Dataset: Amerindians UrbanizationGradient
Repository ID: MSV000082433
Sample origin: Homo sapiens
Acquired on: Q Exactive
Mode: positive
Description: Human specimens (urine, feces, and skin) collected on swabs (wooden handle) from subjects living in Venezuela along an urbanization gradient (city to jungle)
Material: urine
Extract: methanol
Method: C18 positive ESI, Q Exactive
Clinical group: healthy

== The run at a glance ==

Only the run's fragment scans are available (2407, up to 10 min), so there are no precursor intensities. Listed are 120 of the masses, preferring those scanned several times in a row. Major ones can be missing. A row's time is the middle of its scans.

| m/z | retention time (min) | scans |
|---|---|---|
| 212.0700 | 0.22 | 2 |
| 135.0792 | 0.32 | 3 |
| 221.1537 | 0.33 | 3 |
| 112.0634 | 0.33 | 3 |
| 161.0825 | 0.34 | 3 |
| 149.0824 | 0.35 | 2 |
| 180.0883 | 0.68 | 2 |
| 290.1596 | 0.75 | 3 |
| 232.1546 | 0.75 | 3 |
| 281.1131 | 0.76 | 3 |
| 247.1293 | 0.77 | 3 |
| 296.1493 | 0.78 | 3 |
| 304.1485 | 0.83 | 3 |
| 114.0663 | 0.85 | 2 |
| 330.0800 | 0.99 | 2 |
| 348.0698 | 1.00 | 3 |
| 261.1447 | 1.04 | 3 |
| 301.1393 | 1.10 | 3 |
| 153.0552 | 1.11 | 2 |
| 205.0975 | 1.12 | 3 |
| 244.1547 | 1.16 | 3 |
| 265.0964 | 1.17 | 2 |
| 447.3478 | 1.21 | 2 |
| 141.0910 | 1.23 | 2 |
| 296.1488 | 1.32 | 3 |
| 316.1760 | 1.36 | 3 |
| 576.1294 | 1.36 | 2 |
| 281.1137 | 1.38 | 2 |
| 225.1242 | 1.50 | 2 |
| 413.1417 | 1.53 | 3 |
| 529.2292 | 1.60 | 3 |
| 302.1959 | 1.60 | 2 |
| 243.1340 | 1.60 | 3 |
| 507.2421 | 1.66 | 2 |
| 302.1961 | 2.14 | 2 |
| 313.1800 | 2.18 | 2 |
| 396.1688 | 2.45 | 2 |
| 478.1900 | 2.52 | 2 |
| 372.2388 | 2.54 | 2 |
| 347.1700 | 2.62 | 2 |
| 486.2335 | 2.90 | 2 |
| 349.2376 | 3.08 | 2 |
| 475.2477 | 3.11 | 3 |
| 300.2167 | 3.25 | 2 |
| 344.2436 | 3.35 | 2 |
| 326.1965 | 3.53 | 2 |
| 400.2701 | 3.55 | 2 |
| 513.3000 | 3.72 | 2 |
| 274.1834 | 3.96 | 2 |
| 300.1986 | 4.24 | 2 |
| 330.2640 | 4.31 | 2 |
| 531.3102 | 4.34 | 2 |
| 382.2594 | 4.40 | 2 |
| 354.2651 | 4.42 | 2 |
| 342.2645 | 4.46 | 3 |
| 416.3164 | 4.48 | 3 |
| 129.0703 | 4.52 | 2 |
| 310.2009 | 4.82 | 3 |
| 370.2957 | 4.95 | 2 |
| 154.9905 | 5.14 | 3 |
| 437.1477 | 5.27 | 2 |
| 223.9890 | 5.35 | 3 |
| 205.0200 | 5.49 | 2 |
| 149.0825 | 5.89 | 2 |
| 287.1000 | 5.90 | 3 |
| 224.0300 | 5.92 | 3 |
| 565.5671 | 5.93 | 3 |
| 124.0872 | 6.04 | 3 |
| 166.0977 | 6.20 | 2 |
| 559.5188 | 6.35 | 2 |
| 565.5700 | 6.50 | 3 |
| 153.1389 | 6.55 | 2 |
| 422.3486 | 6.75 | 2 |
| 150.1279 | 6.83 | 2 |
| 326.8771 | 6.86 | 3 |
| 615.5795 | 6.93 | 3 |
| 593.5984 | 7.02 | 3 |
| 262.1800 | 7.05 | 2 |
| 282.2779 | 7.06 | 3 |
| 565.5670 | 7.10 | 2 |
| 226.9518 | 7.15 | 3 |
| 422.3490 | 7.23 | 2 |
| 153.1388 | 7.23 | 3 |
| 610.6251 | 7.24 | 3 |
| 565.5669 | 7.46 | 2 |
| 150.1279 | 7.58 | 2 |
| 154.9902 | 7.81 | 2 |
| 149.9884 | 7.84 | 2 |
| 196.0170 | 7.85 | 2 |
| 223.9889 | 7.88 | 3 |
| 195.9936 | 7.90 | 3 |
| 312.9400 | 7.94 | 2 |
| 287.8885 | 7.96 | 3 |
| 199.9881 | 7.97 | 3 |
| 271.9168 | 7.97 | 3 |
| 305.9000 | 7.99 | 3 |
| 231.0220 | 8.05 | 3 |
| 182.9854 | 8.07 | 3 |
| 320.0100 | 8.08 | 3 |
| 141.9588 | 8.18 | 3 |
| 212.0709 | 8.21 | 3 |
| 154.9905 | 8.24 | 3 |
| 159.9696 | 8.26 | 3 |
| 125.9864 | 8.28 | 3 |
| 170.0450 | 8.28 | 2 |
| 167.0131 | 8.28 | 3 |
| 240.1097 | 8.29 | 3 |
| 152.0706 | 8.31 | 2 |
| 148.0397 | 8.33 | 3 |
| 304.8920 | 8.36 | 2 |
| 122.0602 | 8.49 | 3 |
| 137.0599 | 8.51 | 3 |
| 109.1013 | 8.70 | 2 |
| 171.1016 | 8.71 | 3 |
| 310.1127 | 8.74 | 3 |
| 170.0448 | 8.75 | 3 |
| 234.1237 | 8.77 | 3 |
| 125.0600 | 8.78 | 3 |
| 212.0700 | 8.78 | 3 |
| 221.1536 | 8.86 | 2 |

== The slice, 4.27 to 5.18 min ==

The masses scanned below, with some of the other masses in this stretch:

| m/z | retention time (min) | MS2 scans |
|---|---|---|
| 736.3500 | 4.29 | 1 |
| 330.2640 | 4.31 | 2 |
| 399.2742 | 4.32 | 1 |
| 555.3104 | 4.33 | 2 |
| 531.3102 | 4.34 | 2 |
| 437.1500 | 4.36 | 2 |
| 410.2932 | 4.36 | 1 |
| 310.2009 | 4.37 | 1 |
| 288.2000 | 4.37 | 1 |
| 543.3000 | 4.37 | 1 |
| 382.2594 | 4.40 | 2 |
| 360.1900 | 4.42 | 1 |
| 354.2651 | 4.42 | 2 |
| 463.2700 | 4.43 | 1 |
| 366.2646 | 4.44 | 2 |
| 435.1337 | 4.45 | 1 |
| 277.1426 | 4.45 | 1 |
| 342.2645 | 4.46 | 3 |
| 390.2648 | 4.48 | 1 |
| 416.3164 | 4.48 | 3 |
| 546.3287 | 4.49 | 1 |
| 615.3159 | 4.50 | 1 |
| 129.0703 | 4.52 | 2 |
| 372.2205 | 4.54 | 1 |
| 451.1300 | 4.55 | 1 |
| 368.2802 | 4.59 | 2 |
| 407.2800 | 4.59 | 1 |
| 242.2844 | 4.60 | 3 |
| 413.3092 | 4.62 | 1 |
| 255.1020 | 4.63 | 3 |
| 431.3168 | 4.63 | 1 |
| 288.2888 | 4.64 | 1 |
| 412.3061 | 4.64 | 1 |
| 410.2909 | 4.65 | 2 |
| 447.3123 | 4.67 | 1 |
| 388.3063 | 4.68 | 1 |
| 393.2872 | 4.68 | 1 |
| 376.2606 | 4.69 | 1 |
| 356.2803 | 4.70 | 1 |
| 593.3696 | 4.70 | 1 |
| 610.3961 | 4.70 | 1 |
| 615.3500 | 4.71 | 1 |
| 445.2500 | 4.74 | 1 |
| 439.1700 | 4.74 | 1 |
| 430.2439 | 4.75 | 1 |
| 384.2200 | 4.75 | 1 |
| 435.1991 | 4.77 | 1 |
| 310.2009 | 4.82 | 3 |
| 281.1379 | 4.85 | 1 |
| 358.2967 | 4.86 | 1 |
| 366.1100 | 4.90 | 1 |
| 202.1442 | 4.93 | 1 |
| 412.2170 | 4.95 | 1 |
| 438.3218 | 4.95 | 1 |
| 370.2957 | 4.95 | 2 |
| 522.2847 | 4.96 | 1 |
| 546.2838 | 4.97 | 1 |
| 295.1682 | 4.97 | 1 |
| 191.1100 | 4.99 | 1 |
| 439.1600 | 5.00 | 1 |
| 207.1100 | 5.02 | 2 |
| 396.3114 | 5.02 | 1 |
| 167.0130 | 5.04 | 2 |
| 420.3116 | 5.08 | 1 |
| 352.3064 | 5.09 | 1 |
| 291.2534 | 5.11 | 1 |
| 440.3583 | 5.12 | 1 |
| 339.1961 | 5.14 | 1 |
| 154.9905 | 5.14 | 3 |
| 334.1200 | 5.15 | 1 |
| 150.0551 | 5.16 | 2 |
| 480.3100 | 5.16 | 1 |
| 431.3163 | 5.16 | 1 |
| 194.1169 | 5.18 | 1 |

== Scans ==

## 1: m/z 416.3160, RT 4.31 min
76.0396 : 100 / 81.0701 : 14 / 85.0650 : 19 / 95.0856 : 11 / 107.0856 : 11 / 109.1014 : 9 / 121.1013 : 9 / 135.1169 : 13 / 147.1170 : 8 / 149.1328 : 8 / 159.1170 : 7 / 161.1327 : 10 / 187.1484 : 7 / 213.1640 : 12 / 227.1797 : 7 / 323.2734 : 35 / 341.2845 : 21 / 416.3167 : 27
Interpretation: Fragments: 323.2734 C24H35+, 76.0396 C2H6NO2+. Ion formula C26H42NO3+; adduct and structure open. Confidence 1.00. Likely class: Steroids and steroid derivatives.

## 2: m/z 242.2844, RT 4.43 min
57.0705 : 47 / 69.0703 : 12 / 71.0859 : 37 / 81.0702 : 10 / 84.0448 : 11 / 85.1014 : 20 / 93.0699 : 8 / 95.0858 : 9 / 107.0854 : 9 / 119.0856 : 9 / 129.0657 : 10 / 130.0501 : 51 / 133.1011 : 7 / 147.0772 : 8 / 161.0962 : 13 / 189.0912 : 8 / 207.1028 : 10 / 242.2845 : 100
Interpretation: Ion formula C16H36N+; adduct and structure open.

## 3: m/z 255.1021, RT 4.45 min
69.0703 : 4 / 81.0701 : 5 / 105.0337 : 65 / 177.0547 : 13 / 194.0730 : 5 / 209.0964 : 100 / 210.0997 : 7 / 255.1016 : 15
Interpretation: Precursor loses CH2O2 to 209.0964, C6H6 to 177.0547. Likely Ketoprofen, CC(C(=O)O)c1cccc(C(=O)c2ccccc2)c1 (C16H14O3, [M+H]+). Confidence 0.72.
Structure candidates for C16H14O3 [M+H]+, most likely first: 0.72 Ketoprofen, CC(C(=O)O)c1cccc(C(=O)c2ccccc2)c1 | 0.28 none of these

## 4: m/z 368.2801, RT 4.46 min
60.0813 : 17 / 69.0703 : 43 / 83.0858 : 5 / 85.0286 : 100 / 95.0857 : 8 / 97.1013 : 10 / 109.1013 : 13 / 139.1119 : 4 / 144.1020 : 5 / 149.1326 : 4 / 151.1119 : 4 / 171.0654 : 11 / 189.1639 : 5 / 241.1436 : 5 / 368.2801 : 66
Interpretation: Fragments are those of a acylcarnitine. Mass fits CAR 14:2, C21H37NO4, as [M+H]+. The chain is known only by its carbons and double bonds.

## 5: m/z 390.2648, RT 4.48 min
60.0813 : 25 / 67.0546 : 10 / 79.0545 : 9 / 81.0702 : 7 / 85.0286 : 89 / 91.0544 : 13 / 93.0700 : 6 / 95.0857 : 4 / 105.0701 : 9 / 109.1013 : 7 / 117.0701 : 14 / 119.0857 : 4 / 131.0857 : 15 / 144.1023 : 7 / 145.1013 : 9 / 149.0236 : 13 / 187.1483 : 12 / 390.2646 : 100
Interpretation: Fragments: 131.0857 C10H11+, 85.0286 C4H5O2+, 60.0813 C3H10N+. Ion formula C23H36NO4+; adduct and structure open. Confidence 0.99. Likely class: Fatty Acyls.

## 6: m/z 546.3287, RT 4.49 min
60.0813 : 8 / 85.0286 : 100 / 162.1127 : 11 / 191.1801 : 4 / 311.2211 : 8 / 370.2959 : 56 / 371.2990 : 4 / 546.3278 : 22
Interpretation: Precursor loses C6H8O6 to 370.2959. Best ion formula, uncertain: C27H48NO10+. Confidence 0.51.

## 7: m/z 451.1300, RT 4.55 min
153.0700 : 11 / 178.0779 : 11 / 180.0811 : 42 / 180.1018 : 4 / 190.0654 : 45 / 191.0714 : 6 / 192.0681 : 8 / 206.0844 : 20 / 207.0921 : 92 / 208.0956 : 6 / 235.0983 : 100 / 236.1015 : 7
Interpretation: Fragments: 235.0983 C14H11N4+, 207.0921 C14H11N2+. Best ion formula, uncertain: C22H20ClN6O3+. Confidence 0.61.

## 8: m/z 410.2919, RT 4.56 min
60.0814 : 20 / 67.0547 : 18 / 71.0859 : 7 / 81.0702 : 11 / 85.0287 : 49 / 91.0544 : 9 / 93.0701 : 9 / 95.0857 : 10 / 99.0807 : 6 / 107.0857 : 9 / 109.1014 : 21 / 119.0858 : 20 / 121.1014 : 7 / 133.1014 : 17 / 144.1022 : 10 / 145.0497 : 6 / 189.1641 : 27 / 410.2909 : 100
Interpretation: Fragments: 189.1641 C14H21+, 109.1014 C8H13+, 85.0287 C4H5O2+, 60.0814 C3H10N+. Fragments are those of a acylcarnitine. Mass fits CAR 16:3;O, C23H39NO5, as [M+H]+.

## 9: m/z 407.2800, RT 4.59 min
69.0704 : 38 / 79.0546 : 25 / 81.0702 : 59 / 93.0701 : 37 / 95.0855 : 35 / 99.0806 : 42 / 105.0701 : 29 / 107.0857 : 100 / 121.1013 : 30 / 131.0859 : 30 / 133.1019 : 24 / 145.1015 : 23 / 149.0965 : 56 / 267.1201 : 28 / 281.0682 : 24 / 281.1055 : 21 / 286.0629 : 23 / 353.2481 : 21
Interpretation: Fragments: 149.0965 C10H13O+, 107.0857 C8H11+, 81.0702 C6H9+. Ion formula C24H39O5+; adduct and structure open. Confidence 1.00.

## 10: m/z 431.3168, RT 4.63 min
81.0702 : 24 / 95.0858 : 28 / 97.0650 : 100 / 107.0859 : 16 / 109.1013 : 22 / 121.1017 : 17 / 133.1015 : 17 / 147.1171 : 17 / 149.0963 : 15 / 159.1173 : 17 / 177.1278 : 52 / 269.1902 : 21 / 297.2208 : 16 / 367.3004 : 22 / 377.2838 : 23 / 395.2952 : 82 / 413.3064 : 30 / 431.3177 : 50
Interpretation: C27H42O4, seen as [M+H]+; assigned to CC(CCCC(C)C1CCC2C3C(O)CC4=CC(=O)CCC4(C)C3CCC12C)C(=O)O. Confidence 0.95. Likely class: Steroids and steroid derivatives.
Structure candidates for C27H42O4 [M+H]+, most likely first: 0.95 CC(CCCC(C)C1CCC2C3C(O)CC4=CC(=O)CCC4(C)C3CCC12C)C(=O)O | 0.05 none of these

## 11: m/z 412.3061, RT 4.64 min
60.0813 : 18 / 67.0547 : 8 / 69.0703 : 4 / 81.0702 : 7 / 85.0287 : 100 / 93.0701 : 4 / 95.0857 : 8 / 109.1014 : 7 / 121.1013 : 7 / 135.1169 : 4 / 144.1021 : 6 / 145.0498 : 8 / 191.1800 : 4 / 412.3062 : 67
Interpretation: CAR 16:2;O, C23H41NO5, [M+H]+; acylcarnitine by its class-specific fragments. The places of the oxygens and of any double bond are not determined.

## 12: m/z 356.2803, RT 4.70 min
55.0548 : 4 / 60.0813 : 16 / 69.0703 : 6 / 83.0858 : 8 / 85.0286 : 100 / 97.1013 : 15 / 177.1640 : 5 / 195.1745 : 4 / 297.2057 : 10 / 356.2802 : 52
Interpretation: CAR 13:1, C20H37NO4, [M+H]+; acylcarnitine by its class-specific fragments.

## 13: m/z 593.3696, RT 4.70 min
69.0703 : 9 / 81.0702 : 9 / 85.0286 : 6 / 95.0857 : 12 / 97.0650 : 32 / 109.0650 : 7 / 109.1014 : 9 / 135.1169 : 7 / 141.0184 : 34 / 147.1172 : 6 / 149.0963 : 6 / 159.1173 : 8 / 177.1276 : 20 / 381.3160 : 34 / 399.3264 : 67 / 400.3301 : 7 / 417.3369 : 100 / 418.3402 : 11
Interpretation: Fragments: 417.3369 C27H45O3+, 399.3264 C27H43O2+, 381.3160 C27H41O+, 177.1276 C12H17O+, 141.0184 C6H5O4+, 97.0650 C6H9O+. C33H53O9+; most likely C33H52O9 as [M+H]+. No structure assigned. Confidence 0.97. Likely class: Steroids and steroid derivatives.

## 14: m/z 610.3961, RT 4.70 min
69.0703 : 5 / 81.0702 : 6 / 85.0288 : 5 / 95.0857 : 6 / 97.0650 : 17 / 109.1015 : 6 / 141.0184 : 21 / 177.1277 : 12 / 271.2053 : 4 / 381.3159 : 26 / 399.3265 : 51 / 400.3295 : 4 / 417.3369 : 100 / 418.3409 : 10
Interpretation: Comes out with scan 13, and the two masses fit one molecule, C33H52O9, as [M+H]+ there and [M+NH4]+ here. That would make the ion C33H56NO9+.

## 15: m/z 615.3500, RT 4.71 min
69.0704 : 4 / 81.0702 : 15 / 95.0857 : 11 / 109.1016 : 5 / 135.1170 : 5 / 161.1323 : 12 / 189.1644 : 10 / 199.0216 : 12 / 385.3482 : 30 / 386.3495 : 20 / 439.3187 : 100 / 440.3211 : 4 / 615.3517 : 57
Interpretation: Comes out with scan 13, and the two masses fit one molecule, C33H52O9, as [M+H]+ there and [M+Na]+ here. Precursor loses C6H8O6 to 439.3187. Tentatively C=C1CCC(O)CC1=CC=C1CCCC2(C)C1CCC2C(C)CCC(OC1OC(C(=O)O)C(O)C(O)C1O)C(C)(C)O or a related isomer (C33H52O9, [M+Na]+). Confidence 0.50.
Structure candidates for C33H52O9 [M+Na]+, most likely first: 0.34 C=C1CCC(O)CC1=CC=C1CCCC2(C)C1CCC2C(C)CCC(OC1OC(C(=O)O)C(O)C(O)C1O)C(C)(C)O | 0.66 none of these

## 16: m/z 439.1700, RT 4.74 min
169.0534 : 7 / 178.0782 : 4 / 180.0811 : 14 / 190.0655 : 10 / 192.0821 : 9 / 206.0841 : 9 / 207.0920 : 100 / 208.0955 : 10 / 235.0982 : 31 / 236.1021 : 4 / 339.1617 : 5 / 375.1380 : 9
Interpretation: Best ion formula, uncertain: C25H23N6S+. Confidence 0.51.

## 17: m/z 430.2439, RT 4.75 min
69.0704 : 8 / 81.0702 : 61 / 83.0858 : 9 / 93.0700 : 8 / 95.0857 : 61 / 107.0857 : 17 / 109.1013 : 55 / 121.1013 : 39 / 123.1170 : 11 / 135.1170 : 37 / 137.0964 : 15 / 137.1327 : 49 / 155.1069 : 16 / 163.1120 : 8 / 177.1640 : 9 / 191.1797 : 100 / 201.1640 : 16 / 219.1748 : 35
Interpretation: Assigned ions: 191.1797 C14H23+, 109.1013 C8H13+, 95.0857 C7H11+, 81.0702 C6H9+. C21H36NO8+; most likely C21H32O8 as [M+NH4]+. No structure assigned. Confidence 0.96.

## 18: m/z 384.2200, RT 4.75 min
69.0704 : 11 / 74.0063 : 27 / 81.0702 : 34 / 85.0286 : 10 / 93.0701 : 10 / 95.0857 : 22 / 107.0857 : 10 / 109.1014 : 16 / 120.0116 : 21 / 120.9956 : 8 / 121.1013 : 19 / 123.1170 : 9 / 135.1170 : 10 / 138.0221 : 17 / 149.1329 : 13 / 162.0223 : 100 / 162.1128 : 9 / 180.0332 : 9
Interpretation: C20H34NO4S+; most likely C20H33NO4S as [M+H]+. No structure assigned. Confidence 0.95.

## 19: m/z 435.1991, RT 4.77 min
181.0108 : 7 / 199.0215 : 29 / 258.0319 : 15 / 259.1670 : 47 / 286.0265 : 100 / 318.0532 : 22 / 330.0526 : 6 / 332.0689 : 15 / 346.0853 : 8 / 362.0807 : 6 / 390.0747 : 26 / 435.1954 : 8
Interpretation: Elutes with scan 17, and together they fit one molecule, C21H32O8, as [M+NH4]+ there and [M+Na]+ here. That would make the ion C21H32NaO8+.

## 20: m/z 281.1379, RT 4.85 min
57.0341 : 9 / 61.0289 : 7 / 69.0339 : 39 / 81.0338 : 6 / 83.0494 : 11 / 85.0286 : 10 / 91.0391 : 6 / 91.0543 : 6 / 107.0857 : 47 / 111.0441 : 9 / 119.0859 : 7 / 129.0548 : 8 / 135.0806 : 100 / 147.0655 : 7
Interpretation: Ion formula C15H21O5+; adduct and structure open. Confidence 1.00.
Structure candidates for C15H22O6 [M+H-H2O]+, most likely first: 0.27 Cc1ccc(C2OC(CO)C(O)C(C(O)CO)O2)cc1C | 0.09 Cc1ccc(C2OCC(O)C(C(O)C(O)CO)O2)cc1C | 0.07 Cc1ccc(C2OCC(O)C(C(O)C(O)CO)O2)c(C)c1 | 0.57 none of these

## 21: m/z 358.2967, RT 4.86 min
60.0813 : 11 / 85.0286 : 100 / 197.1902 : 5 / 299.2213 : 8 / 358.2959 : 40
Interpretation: Fragment formulas: 85.0286 C4H5O2+, 60.0813 C3H10N+. [M+H]+ of CAR 13:0, C20H39NO4 (rule-based lipid annotation).

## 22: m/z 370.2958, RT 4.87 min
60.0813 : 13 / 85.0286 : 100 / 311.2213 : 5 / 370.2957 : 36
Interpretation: Assigned product ions: 311.2213 C18H31O4+, 85.0286 C4H5O2+, 60.0813 C3H10N+. [M+H]+ of CAR 14:1, C21H39NO4 (rule-based lipid annotation).

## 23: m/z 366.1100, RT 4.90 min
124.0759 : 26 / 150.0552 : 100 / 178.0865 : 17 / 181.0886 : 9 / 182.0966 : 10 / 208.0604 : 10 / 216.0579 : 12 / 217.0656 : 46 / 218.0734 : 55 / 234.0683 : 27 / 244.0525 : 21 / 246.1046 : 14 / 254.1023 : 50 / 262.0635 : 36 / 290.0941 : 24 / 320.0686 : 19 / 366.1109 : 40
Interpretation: Precursor loses C2H6O to 320.0686, C5H8O4 to 234.0683. Fragments with one fitting formula: 124.0759 C7H10NO+. Formula candidates: C18H21ClNO5+ 0.16. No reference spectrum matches.

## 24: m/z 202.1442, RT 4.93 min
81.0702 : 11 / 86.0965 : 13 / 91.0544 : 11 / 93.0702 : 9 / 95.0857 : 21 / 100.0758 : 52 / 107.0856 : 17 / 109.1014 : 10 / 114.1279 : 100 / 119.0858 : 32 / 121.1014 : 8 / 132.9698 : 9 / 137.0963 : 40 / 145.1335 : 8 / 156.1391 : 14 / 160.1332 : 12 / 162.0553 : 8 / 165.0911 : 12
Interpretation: C10H20NO3+; most likely C10H19NO3 as [M+H]+. No structure assigned. Confidence 0.99. Likely class: Carboxylic acids and derivatives.
Structure candidates for C10H19NO3 [M+H]+, most likely first: 0.44 N-Acetylaminooctanoic acid, CCCCCCC(NC(C)=O)C(=O)O | 0.56 none of these

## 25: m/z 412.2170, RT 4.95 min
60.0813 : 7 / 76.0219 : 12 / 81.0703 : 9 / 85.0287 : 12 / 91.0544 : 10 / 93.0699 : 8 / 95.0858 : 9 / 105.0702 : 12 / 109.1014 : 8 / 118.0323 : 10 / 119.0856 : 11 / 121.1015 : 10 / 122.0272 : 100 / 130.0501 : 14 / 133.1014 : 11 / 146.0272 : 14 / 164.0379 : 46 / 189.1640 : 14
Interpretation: Peaks explained: 164.0379 C5H10NO3S+, 122.0272 C3H8NO2S+. C21H34NO5S+; most likely C21H33NO5S as [M+H]+. No structure assigned. Confidence 0.92. Likely class: Carboxylic acids and derivatives.
Structure candidates for C21H33NO5S [M+H]+, most likely first: 0.14 CCCCCCCC=CC=CC=CC(CC(=O)O)SCC(NC(C)=O)C(=O)O (in silico) | 0.03 CCCCCC=CC=CC=CC(CCCC(=O)O)SCC(NC(C)=O)C(=O)O (in silico) | 0.83 none of these

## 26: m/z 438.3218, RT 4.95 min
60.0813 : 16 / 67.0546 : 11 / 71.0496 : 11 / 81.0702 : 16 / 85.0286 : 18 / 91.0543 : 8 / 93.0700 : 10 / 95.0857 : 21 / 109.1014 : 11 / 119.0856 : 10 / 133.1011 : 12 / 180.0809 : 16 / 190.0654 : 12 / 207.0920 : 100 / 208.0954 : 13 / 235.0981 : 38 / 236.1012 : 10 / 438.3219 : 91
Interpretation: Ion formula C25H44NO5+; adduct and structure open. A better scan would help confirm this. Confidence 0.98.

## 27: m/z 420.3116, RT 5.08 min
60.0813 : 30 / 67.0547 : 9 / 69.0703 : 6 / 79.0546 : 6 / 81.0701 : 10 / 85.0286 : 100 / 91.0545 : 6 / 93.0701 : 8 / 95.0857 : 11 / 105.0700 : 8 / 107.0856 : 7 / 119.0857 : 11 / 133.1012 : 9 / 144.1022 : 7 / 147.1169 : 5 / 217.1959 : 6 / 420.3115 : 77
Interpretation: Fragment formulas: 119.0857 C9H11+, 95.0857 C7H11+, 85.0286 C4H5O2+, 60.0813 C3H10N+. Fragments are those of a acylcarnitine. Mass fits CAR 18:4, C25H41NO4, as [M+H]+.

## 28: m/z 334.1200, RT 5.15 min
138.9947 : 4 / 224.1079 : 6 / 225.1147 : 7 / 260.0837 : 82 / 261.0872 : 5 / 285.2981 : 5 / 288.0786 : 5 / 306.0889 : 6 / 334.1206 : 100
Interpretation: Assigned product ions: 306.0889 C16H17ClNO3+, 260.0837 C15H15ClNO+, 224.1079 C15H14NO+. C18H21ClNO3+; most likely C18H20ClNO3 as [M+H]+. No structure assigned. Confidence 0.76.

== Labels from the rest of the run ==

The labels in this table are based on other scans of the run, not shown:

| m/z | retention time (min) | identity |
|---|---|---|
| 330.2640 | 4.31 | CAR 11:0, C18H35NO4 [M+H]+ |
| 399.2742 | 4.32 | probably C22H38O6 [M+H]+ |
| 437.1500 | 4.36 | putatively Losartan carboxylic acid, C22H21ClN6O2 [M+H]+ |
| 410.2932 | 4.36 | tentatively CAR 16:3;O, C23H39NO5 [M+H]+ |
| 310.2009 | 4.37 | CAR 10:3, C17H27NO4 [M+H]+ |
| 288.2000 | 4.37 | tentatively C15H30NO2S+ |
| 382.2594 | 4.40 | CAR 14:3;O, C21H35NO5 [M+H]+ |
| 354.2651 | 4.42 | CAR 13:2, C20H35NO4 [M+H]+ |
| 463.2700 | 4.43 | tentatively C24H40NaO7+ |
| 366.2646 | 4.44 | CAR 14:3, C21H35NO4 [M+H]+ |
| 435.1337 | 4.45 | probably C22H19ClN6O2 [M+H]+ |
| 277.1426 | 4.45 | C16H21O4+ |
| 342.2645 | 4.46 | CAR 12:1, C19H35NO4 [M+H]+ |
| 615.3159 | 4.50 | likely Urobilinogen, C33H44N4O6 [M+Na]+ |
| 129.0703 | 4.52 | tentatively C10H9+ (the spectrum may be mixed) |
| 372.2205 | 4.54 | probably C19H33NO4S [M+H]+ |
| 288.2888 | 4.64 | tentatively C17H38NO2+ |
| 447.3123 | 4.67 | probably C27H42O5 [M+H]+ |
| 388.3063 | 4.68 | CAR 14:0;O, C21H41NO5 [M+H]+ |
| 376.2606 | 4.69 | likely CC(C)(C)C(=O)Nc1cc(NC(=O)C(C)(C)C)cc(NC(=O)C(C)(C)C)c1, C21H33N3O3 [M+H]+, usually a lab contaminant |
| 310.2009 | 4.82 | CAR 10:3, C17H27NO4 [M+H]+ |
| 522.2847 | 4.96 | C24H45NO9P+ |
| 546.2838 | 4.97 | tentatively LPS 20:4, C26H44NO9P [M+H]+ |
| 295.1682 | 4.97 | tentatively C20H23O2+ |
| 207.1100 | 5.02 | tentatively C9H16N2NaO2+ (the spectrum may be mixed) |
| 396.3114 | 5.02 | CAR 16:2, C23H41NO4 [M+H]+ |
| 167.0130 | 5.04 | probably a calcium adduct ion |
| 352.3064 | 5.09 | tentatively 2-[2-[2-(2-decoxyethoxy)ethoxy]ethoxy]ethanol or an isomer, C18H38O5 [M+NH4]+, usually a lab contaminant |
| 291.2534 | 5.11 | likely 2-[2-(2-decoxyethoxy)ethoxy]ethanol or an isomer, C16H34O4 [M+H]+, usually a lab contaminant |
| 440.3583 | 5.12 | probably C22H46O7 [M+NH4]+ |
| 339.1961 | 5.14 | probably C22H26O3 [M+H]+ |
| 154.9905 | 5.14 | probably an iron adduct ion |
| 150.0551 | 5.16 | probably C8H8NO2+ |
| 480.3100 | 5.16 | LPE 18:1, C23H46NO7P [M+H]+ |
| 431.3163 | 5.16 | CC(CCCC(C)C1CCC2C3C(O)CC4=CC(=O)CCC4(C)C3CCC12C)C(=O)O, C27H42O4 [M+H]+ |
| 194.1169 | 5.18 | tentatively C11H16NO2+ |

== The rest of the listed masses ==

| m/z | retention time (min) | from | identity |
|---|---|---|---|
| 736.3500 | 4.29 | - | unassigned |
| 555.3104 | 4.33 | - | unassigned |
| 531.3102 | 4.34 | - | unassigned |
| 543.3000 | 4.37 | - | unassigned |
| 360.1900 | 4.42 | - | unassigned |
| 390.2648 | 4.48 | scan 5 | C23H36NO4+ |
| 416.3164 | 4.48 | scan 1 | C26H42NO3+ |
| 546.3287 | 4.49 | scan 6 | tentatively C27H48NO10+ |
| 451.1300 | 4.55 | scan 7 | tentatively C22H20ClN6O3+ |
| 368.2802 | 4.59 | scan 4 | CAR 14:2, C21H37NO4 [M+H]+ |
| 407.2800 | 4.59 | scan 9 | C24H39O5+ |
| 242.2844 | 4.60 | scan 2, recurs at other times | probably C16H36N+ (perhaps background, or a peak's tail) |
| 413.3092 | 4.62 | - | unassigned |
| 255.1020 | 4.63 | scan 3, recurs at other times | likely Ketoprofen, C16H14O3 [M+H]+ (perhaps background, or a peak's tail) |
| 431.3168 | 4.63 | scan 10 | CC(CCCC(C)C1CCC2C3C(O)CC4=CC(=O)CCC4(C)C3CCC12C)C(=O)O, C27H42O4 [M+H]+ |
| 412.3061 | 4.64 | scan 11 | CAR 16:2;O, C23H41NO5 [M+H]+ |
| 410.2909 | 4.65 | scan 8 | CAR 16:3;O, C23H39NO5 [M+H]+ |
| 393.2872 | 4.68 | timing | probably [M+NH4]+ of the molecule that gives 376.2606 (C21H33N3O3), usually a lab contaminant |
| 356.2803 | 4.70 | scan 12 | CAR 13:1, C20H37NO4 [M+H]+ |
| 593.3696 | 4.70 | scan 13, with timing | probably [M+H]+ of the molecule that gives 615.3500 (C33H52O9) |
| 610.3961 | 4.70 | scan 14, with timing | probably [M+NH4]+ of the molecule that gives 615.3500 (C33H52O9) |
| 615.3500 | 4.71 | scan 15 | tentatively C=C1CCC(O)CC1=CC=C1CCCC2(C)C1CCC2C(C)CCC(OC1OC(C(=O)O)C(O)C(O)C1O)C(C)(C)O or an isomer, C33H52O9 [M+Na]+ |
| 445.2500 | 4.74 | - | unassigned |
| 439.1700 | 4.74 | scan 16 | tentatively C25H23N6S+ |
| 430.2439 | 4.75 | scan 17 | probably C21H32O8 [M+NH4]+ |
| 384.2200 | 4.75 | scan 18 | probably C20H33NO4S [M+H]+ |
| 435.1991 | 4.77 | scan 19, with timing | probably [M+Na]+ of the molecule that gives 430.2439 (C21H32O8) |
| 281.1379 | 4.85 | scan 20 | C15H21O5+ |
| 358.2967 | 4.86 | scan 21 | CAR 13:0, C20H39NO4 [M+H]+ |
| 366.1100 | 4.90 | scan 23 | unassigned |
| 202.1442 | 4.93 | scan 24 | probably C10H19NO3 [M+H]+ |
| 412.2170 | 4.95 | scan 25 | probably C21H33NO5S [M+H]+ |
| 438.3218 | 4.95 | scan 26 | probably C25H44NO5+ |
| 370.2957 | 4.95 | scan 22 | CAR 14:1, C21H39NO4 [M+H]+ |
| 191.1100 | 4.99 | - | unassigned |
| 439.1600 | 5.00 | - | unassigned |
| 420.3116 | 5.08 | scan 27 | CAR 18:4, C25H41NO4 [M+H]+ |
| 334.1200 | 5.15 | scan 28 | probably C18H20ClNO3 [M+H]+ |

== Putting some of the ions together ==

- At 4.69 min, 2 masses probably come from one molecule, likely CC(C)(C)C(=O)Nc1cc(NC(=O)C(C)(C)C)cc(NC(=O)C(C)(C)C)c1 (C21H33N3O3), usually a lab contaminant: 376.2606 [M+H]+ and 393.2872 [M+NH4]+.
- At 4.71 min, 3 masses probably come from one molecule, tentatively C=C1CCC(O)CC1=CC=C1CCCC2(C)C1CCC2C(C)CCC(OC1OC(C(=O)O)C(O)C(O)C1O)C(C)(C)O or an isomer (C33H52O9): 615.3500 [M+Na]+, 593.3696 [M+H]+ and 610.3961 [M+NH4]+.
- At 4.75 min, 2 masses probably come from one molecule, C21H32O8: 430.2439 [M+NH4]+ and 435.1991 [M+Na]+.